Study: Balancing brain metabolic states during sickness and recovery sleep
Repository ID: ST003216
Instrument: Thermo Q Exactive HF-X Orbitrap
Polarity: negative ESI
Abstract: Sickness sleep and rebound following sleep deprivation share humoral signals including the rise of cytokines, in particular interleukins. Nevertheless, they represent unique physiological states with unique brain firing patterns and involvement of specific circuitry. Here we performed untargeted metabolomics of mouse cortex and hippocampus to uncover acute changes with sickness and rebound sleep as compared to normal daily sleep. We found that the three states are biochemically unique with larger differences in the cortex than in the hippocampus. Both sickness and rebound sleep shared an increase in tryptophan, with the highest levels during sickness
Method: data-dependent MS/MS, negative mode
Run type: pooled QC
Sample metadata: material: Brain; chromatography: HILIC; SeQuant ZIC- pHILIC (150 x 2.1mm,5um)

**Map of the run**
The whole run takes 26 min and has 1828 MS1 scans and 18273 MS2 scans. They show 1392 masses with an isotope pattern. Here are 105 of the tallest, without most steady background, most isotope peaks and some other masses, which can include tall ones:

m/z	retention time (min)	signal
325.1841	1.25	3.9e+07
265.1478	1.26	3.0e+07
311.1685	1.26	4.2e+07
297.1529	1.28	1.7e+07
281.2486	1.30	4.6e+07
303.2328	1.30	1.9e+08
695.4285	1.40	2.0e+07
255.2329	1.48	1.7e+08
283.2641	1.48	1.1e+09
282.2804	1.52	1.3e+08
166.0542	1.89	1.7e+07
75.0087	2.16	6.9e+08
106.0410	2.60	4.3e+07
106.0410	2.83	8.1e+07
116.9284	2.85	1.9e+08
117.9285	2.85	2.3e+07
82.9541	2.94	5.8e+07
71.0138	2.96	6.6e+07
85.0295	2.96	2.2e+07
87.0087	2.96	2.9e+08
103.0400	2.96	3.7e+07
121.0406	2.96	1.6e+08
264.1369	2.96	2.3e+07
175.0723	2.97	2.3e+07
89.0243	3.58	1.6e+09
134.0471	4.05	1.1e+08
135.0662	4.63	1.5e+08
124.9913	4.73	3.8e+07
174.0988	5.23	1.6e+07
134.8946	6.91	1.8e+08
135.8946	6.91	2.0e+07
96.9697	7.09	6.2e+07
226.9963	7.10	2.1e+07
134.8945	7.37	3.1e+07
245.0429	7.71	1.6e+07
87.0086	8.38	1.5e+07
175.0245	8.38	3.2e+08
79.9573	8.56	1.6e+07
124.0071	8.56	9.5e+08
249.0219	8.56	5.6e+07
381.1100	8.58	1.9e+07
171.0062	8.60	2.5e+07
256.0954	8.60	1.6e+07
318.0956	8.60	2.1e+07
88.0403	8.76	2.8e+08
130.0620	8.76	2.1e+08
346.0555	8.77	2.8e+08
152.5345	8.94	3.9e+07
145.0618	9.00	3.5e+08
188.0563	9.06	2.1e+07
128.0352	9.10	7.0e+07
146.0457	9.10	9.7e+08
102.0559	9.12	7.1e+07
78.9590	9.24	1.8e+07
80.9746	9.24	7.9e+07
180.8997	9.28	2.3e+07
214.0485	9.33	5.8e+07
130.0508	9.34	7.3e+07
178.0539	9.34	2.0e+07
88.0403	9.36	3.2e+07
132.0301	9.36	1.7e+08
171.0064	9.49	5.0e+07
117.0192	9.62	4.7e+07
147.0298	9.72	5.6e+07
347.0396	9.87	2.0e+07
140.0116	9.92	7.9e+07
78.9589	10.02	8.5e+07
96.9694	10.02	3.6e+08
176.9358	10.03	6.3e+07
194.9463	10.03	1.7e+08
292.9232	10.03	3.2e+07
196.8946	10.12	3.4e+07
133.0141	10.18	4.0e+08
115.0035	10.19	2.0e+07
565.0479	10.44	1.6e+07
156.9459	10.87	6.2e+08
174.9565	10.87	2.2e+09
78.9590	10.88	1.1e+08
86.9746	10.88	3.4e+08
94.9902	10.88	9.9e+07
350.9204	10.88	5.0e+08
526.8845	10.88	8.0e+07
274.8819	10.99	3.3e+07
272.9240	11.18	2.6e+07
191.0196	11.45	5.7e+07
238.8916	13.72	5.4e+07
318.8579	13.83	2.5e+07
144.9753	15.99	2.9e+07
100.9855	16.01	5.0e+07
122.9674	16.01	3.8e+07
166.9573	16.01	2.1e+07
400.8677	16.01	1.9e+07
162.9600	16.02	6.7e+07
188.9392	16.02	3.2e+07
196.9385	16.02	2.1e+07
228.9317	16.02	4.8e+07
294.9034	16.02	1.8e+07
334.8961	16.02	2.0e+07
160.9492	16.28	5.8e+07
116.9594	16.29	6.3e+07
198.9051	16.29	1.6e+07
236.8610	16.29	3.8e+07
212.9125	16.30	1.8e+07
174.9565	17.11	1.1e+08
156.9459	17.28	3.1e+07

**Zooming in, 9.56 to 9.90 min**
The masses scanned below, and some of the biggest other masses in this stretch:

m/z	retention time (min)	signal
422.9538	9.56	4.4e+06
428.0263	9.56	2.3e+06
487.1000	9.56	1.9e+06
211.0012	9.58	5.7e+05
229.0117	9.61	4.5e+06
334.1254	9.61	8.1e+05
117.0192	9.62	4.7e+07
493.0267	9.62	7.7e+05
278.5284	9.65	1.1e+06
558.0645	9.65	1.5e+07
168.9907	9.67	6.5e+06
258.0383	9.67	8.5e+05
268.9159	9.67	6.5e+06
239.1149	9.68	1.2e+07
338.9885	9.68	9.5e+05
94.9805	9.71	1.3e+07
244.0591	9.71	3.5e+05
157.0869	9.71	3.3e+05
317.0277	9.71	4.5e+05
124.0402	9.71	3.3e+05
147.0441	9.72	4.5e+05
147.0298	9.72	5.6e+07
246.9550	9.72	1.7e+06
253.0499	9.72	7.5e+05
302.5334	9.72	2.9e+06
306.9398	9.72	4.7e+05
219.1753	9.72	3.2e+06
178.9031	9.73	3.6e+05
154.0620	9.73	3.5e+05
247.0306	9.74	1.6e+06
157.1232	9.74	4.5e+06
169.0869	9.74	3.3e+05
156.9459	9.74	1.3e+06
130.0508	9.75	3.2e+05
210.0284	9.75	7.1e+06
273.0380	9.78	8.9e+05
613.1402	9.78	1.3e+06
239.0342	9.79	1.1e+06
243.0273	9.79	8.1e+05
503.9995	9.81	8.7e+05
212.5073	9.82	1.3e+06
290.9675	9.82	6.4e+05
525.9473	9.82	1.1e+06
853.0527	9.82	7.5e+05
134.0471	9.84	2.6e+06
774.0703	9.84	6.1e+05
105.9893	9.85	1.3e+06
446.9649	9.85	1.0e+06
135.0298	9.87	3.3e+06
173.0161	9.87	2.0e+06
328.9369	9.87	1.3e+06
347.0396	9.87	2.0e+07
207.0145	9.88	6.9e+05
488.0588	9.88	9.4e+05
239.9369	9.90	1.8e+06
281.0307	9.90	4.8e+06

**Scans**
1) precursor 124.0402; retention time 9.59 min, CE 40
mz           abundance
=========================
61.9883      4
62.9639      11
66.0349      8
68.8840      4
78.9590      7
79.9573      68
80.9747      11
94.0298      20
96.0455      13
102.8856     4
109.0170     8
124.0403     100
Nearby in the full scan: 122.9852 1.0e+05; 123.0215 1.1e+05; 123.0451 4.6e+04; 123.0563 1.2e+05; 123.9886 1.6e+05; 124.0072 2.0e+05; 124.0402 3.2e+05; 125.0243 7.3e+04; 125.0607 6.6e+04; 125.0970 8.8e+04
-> Ion formula C6H6NO2-; adduct and structure open. Possibly formed in the source. The spectrum may be mixed.

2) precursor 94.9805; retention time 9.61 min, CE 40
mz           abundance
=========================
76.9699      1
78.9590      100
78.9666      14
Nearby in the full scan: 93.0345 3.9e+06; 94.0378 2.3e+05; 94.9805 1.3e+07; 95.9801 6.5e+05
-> Reads as inorganic or metal-containing ion.

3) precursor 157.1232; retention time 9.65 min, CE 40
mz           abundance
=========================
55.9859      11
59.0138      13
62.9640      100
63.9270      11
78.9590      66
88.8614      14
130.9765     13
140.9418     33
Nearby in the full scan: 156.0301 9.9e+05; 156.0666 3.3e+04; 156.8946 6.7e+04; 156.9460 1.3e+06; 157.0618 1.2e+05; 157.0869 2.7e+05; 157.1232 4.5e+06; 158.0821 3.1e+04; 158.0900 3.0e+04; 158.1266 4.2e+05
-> Likely formula C9H18O2 ([M-H]-, ion C9H17O2-). Much of the strong signal is not assigned to this ion.

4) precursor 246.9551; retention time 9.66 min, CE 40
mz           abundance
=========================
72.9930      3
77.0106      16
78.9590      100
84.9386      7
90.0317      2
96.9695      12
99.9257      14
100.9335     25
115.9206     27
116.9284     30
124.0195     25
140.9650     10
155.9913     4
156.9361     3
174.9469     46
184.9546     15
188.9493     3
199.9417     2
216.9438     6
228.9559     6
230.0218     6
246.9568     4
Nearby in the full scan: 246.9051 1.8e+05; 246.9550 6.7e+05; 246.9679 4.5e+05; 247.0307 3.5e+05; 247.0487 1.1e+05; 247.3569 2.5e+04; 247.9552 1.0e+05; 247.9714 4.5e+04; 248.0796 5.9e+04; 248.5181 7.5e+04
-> Reads as inorganic or metal-containing ion. The spectrum may be mixed.

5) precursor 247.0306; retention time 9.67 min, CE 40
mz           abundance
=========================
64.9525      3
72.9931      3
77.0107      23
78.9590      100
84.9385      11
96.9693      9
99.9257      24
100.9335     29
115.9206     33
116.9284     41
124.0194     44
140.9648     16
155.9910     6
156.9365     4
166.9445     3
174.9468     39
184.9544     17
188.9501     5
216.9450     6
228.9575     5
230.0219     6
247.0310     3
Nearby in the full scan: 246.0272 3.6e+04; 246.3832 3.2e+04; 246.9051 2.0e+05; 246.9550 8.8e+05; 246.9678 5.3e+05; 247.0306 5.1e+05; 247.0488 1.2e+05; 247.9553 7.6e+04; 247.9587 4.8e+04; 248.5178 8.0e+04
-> Reads as inorganic or metal-containing ion. The spectrum may be mixed.

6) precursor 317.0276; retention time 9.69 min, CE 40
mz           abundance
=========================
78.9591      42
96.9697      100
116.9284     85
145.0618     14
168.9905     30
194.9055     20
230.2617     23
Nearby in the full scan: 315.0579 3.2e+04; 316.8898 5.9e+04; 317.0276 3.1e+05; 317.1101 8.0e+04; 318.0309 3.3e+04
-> Likely formula C8H15O11P ([M-H]-, ion C8H14O11P-).
Candidates for C8H15O11P [M-H]-, with the chance of each: 3-deoxy-8-O-phosphono-manno-oct-2-ulosonic acid, O=C(O)C(=O)CC(O)C(O)C(O)C(O)COP(=O)(O)O (35%) | 3-deoxy-manno-oct-2-ulopyranosonic acid 4-phosphate, O=C(O)C1(O)CC(OP(=O)(O)O)C(O)C(C(O)CO)O1 (5%) | 3-deoxy-manno-2-octulosonic acid 8-phosphate, O=C(O)C1(O)CC(O)C(O)C(C(O)COP(=O)(O)O)O1 (5%) | not listed (55%)
Peaks: 168.9905: C3H6O6P- (loss of C5H8O5) | 96.9697: H2O4P- | 78.9591: O3P-

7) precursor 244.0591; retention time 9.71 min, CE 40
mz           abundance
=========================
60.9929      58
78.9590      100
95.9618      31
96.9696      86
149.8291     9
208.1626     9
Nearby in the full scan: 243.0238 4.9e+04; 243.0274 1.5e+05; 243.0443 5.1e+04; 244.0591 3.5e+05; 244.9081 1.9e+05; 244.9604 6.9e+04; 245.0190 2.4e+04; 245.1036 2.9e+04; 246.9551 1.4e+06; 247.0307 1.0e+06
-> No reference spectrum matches. Ranked ion formulas (unconfirmed): C6H15NO7P-, score 0.74. Assuming C6H15NO7P-: fragments: 96.9696 H2O4P-, 78.9590 O3P-, 60.9929 CHO3-.

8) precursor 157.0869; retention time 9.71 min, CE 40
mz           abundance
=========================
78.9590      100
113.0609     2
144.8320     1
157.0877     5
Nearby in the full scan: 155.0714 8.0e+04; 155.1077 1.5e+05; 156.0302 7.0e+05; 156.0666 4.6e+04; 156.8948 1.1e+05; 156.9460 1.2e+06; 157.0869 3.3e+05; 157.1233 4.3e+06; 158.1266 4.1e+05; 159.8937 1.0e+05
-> Likely formula C8H14O3 ([M-H]-, ion C8H13O3-). The spectrum may be mixed.

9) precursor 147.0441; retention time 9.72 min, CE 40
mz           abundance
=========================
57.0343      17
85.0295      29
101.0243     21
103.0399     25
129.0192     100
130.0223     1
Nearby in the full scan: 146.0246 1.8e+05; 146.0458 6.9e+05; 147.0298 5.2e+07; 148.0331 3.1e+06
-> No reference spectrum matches. Formula: undetermined. The spectrum may be mixed.

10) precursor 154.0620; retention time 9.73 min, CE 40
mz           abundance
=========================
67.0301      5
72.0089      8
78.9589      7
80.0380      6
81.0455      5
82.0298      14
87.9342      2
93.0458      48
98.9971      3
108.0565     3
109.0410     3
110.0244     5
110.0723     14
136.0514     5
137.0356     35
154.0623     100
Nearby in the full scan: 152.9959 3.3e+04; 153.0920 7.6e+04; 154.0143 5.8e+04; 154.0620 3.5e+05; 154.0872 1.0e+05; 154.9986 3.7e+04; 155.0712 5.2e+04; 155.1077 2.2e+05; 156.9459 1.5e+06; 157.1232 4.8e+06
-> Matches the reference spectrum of histidine. Formula C6H9N3O2, ion [M-H]-, structure NC(Cc1cnc[nH]1)C(=O)O.
Peaks: 154.0623: precursor | 137.0356: C6H5N2O2- (loss of NH3) | 136.0514: C6H6N3O- (loss of H2O) | 110.0723: C5H8N3- (loss of CO2) | 109.0410: C5H5N2O- (loss of CH3NO) | 108.0565: C5H6N3- (loss of CH2O2) | 93.0458: C5H5N2- (loss of CH3NO2) | 81.0455: C4H5N2- from *Cc1cnc[nH]1 | 80.0380: C4H4N2-• | 72.0089: C2H2NO2- (loss of C4H6N2) | 67.0301: C3H3N2- (loss of C3H5NO2)

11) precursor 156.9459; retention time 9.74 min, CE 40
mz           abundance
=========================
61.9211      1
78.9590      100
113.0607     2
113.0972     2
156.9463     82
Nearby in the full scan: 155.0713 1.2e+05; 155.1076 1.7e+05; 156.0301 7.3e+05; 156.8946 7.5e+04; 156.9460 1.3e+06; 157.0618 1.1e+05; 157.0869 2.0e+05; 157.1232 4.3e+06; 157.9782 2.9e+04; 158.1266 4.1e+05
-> Ion formula CH3O5P2-; adduct and structure open. This ion alone may not settle the call. The spectrum may be mixed.

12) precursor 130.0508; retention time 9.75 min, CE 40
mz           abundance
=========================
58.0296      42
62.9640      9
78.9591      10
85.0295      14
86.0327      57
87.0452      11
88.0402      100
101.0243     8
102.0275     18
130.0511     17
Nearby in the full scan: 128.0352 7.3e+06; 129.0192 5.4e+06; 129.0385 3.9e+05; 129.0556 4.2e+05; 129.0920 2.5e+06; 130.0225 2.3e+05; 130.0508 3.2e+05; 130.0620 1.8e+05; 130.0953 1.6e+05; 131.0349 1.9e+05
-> Ion formula C5H8NO3-; adduct and structure open. Class: Carboxylic acids and derivatives.
Peaks: 130.0511: precursor | 101.0243: C4H5O3- (loss of CH3N) | 88.0402: C3H6NO2- (loss of C2H2O) | 87.0452: C4H7O2- (loss of HNCO) | 85.0295: C4H5O2- (loss of CH3NO) | 58.0296: C2H4NO- (loss of C3H4O2)

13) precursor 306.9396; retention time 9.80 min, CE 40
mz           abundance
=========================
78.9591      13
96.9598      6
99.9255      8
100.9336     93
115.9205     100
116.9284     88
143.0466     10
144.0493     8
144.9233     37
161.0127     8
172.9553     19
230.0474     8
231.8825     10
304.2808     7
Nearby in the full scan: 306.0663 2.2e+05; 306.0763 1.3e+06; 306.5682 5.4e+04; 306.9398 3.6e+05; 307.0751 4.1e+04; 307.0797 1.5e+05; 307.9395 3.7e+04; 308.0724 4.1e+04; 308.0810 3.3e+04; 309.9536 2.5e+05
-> Reads as inorganic or metal-containing ion.

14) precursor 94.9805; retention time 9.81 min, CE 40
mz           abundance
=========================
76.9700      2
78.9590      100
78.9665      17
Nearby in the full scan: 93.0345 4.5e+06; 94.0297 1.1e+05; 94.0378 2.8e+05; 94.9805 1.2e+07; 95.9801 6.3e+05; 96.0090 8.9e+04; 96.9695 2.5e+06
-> Reads as inorganic or metal-containing ion.

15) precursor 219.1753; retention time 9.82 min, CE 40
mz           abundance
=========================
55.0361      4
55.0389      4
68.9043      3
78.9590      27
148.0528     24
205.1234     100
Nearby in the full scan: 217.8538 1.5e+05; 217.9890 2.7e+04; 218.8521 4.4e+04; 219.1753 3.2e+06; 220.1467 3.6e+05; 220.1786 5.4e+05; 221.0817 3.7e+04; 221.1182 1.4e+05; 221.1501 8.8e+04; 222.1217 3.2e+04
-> Tentative composition C15H23O-. Much of the strong signal is not assigned to this ion.

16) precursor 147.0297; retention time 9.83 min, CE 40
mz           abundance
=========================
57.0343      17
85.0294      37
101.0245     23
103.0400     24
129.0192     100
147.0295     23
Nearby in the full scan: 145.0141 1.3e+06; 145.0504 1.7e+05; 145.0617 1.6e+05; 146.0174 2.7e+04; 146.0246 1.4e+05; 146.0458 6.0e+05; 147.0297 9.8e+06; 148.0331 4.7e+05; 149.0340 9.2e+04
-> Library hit: 2-Hydroxyglutaric acid; C5H8O5; [M-H]-; O=C(O)CCC(O)C(=O)O. The isomer 3-Hydroxyglutaric acid (O=C(O)CC(O)CC(=O)O) fits about as well.
Peaks: 147.0295: precursor | 129.0192: C5H5O4- (loss of H2O) | 103.0400: C4H7O3- (loss of CO2) | 101.0245: C4H5O3- (loss of CH2O2) | 85.0294: C4H5O2- (loss of CH2O3) | 57.0343: C3H5O- (loss of C2H2O4)

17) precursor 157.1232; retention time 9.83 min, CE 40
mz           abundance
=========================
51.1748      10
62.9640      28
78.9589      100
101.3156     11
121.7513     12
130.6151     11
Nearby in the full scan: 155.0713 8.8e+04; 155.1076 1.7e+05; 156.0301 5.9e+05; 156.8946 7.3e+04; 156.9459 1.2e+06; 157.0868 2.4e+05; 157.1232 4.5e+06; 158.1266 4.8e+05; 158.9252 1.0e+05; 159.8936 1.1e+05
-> Ion formula C9H17O2-; adduct and structure open. A better scan would help confirm this. Much of the strong signal is not assigned to this ion.

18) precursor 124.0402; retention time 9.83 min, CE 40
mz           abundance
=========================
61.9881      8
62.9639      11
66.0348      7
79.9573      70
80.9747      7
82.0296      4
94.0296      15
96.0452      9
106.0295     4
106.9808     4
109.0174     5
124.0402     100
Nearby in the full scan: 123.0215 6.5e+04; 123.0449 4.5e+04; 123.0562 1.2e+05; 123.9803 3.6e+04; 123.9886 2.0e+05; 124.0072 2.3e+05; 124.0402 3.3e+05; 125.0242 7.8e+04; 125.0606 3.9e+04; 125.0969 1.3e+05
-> Ion formula C6H6NO2-; adduct and structure open. The spectrum may be mixed.

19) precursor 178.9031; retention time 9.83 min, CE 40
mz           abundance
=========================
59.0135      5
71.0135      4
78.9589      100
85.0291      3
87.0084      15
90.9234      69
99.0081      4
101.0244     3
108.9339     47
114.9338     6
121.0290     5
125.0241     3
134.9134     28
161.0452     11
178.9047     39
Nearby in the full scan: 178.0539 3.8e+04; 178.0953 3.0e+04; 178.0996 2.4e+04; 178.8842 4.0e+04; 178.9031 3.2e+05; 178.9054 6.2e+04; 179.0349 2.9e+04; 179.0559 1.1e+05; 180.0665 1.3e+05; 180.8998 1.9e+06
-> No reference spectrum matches. Formula: undetermined. Precursor loses CO2 to 134.9134.

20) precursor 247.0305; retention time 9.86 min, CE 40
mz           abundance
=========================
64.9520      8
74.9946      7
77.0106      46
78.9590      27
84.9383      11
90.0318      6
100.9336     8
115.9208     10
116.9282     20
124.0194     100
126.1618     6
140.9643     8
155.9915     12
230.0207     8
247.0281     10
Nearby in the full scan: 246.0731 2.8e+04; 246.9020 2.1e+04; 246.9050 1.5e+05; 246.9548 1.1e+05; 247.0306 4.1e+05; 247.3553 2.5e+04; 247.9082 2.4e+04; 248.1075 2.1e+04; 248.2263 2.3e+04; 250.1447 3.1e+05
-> Reads as inorganic or metal-containing ion. A better scan would help confirm this.

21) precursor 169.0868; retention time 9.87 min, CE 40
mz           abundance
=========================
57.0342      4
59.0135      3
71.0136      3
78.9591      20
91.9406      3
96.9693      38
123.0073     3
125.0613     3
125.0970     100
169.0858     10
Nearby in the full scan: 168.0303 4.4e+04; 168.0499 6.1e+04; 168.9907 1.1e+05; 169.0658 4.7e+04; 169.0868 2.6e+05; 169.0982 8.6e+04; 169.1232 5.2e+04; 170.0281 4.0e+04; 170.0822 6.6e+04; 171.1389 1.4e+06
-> Likely formula C9H14O3 ([M-H]-, ion C9H13O3-).
Peaks: 169.0858: precursor | 125.0970: C8H13O- (loss of CO2) | 57.0342: C3H5O- (loss of C6H8O2)

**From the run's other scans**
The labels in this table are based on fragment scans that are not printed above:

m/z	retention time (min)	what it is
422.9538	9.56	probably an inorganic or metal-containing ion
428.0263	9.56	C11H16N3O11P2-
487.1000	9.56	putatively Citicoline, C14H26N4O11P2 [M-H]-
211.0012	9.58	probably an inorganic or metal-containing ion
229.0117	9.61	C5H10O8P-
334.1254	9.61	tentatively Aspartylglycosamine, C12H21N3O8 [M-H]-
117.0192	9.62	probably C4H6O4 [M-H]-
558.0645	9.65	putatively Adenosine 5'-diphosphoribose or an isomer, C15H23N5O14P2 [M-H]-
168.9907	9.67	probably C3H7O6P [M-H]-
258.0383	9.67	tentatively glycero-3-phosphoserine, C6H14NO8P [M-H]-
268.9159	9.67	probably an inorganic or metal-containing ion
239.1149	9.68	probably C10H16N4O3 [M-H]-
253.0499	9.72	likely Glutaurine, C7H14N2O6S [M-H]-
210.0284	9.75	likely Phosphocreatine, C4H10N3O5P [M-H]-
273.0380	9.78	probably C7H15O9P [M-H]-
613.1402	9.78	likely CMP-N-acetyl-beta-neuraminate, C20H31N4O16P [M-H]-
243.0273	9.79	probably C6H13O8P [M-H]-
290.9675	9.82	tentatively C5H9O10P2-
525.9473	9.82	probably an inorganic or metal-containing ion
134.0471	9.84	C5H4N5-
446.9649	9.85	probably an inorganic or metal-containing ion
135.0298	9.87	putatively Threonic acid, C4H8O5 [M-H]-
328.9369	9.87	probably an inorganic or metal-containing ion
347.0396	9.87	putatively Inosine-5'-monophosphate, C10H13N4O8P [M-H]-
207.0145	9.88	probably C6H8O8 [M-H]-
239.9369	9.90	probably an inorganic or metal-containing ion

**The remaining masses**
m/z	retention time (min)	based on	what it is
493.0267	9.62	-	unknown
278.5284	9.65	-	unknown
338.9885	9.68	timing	probably [2M-H]- of the molecule that gives 168.9907 (C3H7O6P)
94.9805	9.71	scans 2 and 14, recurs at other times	probably an inorganic or metal-containing ion (perhaps background, or a peak's tail)
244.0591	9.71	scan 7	unknown
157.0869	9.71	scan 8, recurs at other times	probably C8H14O3 [M-H]- (the spectrum may be mixed) (perhaps background, or a peak's tail)
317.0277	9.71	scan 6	probably C8H15O11P [M-H]-
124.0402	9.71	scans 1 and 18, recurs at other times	probably C6H6NO2- (the spectrum may be mixed) (perhaps background, or a peak's tail)
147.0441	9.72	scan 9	unknown
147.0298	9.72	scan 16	putatively 2-Hydroxyglutaric acid or an isomer, C5H8O5 [M-H]-
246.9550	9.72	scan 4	probably an inorganic or metal-containing ion
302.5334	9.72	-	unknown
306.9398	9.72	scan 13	probably an inorganic or metal-containing ion
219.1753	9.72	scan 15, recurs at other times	tentatively C15H23O- (the spectrum may be mixed) (perhaps background, or a peak's tail)
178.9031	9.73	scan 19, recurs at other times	unknown (perhaps background, or a peak's tail)
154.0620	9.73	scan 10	putatively histidine, C6H9N3O2 [M-H]-
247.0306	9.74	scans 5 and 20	probably an inorganic or metal-containing ion
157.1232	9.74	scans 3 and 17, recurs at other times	probably C9H18O2 [M-H]- (the spectrum may be mixed) (perhaps background, or a peak's tail)
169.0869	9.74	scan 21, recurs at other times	probably C9H14O3 [M-H]- (perhaps background, or a peak's tail)
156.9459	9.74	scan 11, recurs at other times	probably CH3O5P2- (the spectrum may be mixed) (perhaps background, or a peak's tail)
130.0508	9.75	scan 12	C5H8NO3-
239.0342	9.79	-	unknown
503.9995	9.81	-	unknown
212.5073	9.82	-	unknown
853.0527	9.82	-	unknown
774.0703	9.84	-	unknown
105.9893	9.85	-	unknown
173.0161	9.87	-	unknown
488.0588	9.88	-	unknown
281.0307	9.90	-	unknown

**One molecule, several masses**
- At 9.67 min, 2 masses probably come from one molecule, C3H7O6P: 168.9907 [M-H]- and 338.9885 [2M-H]-.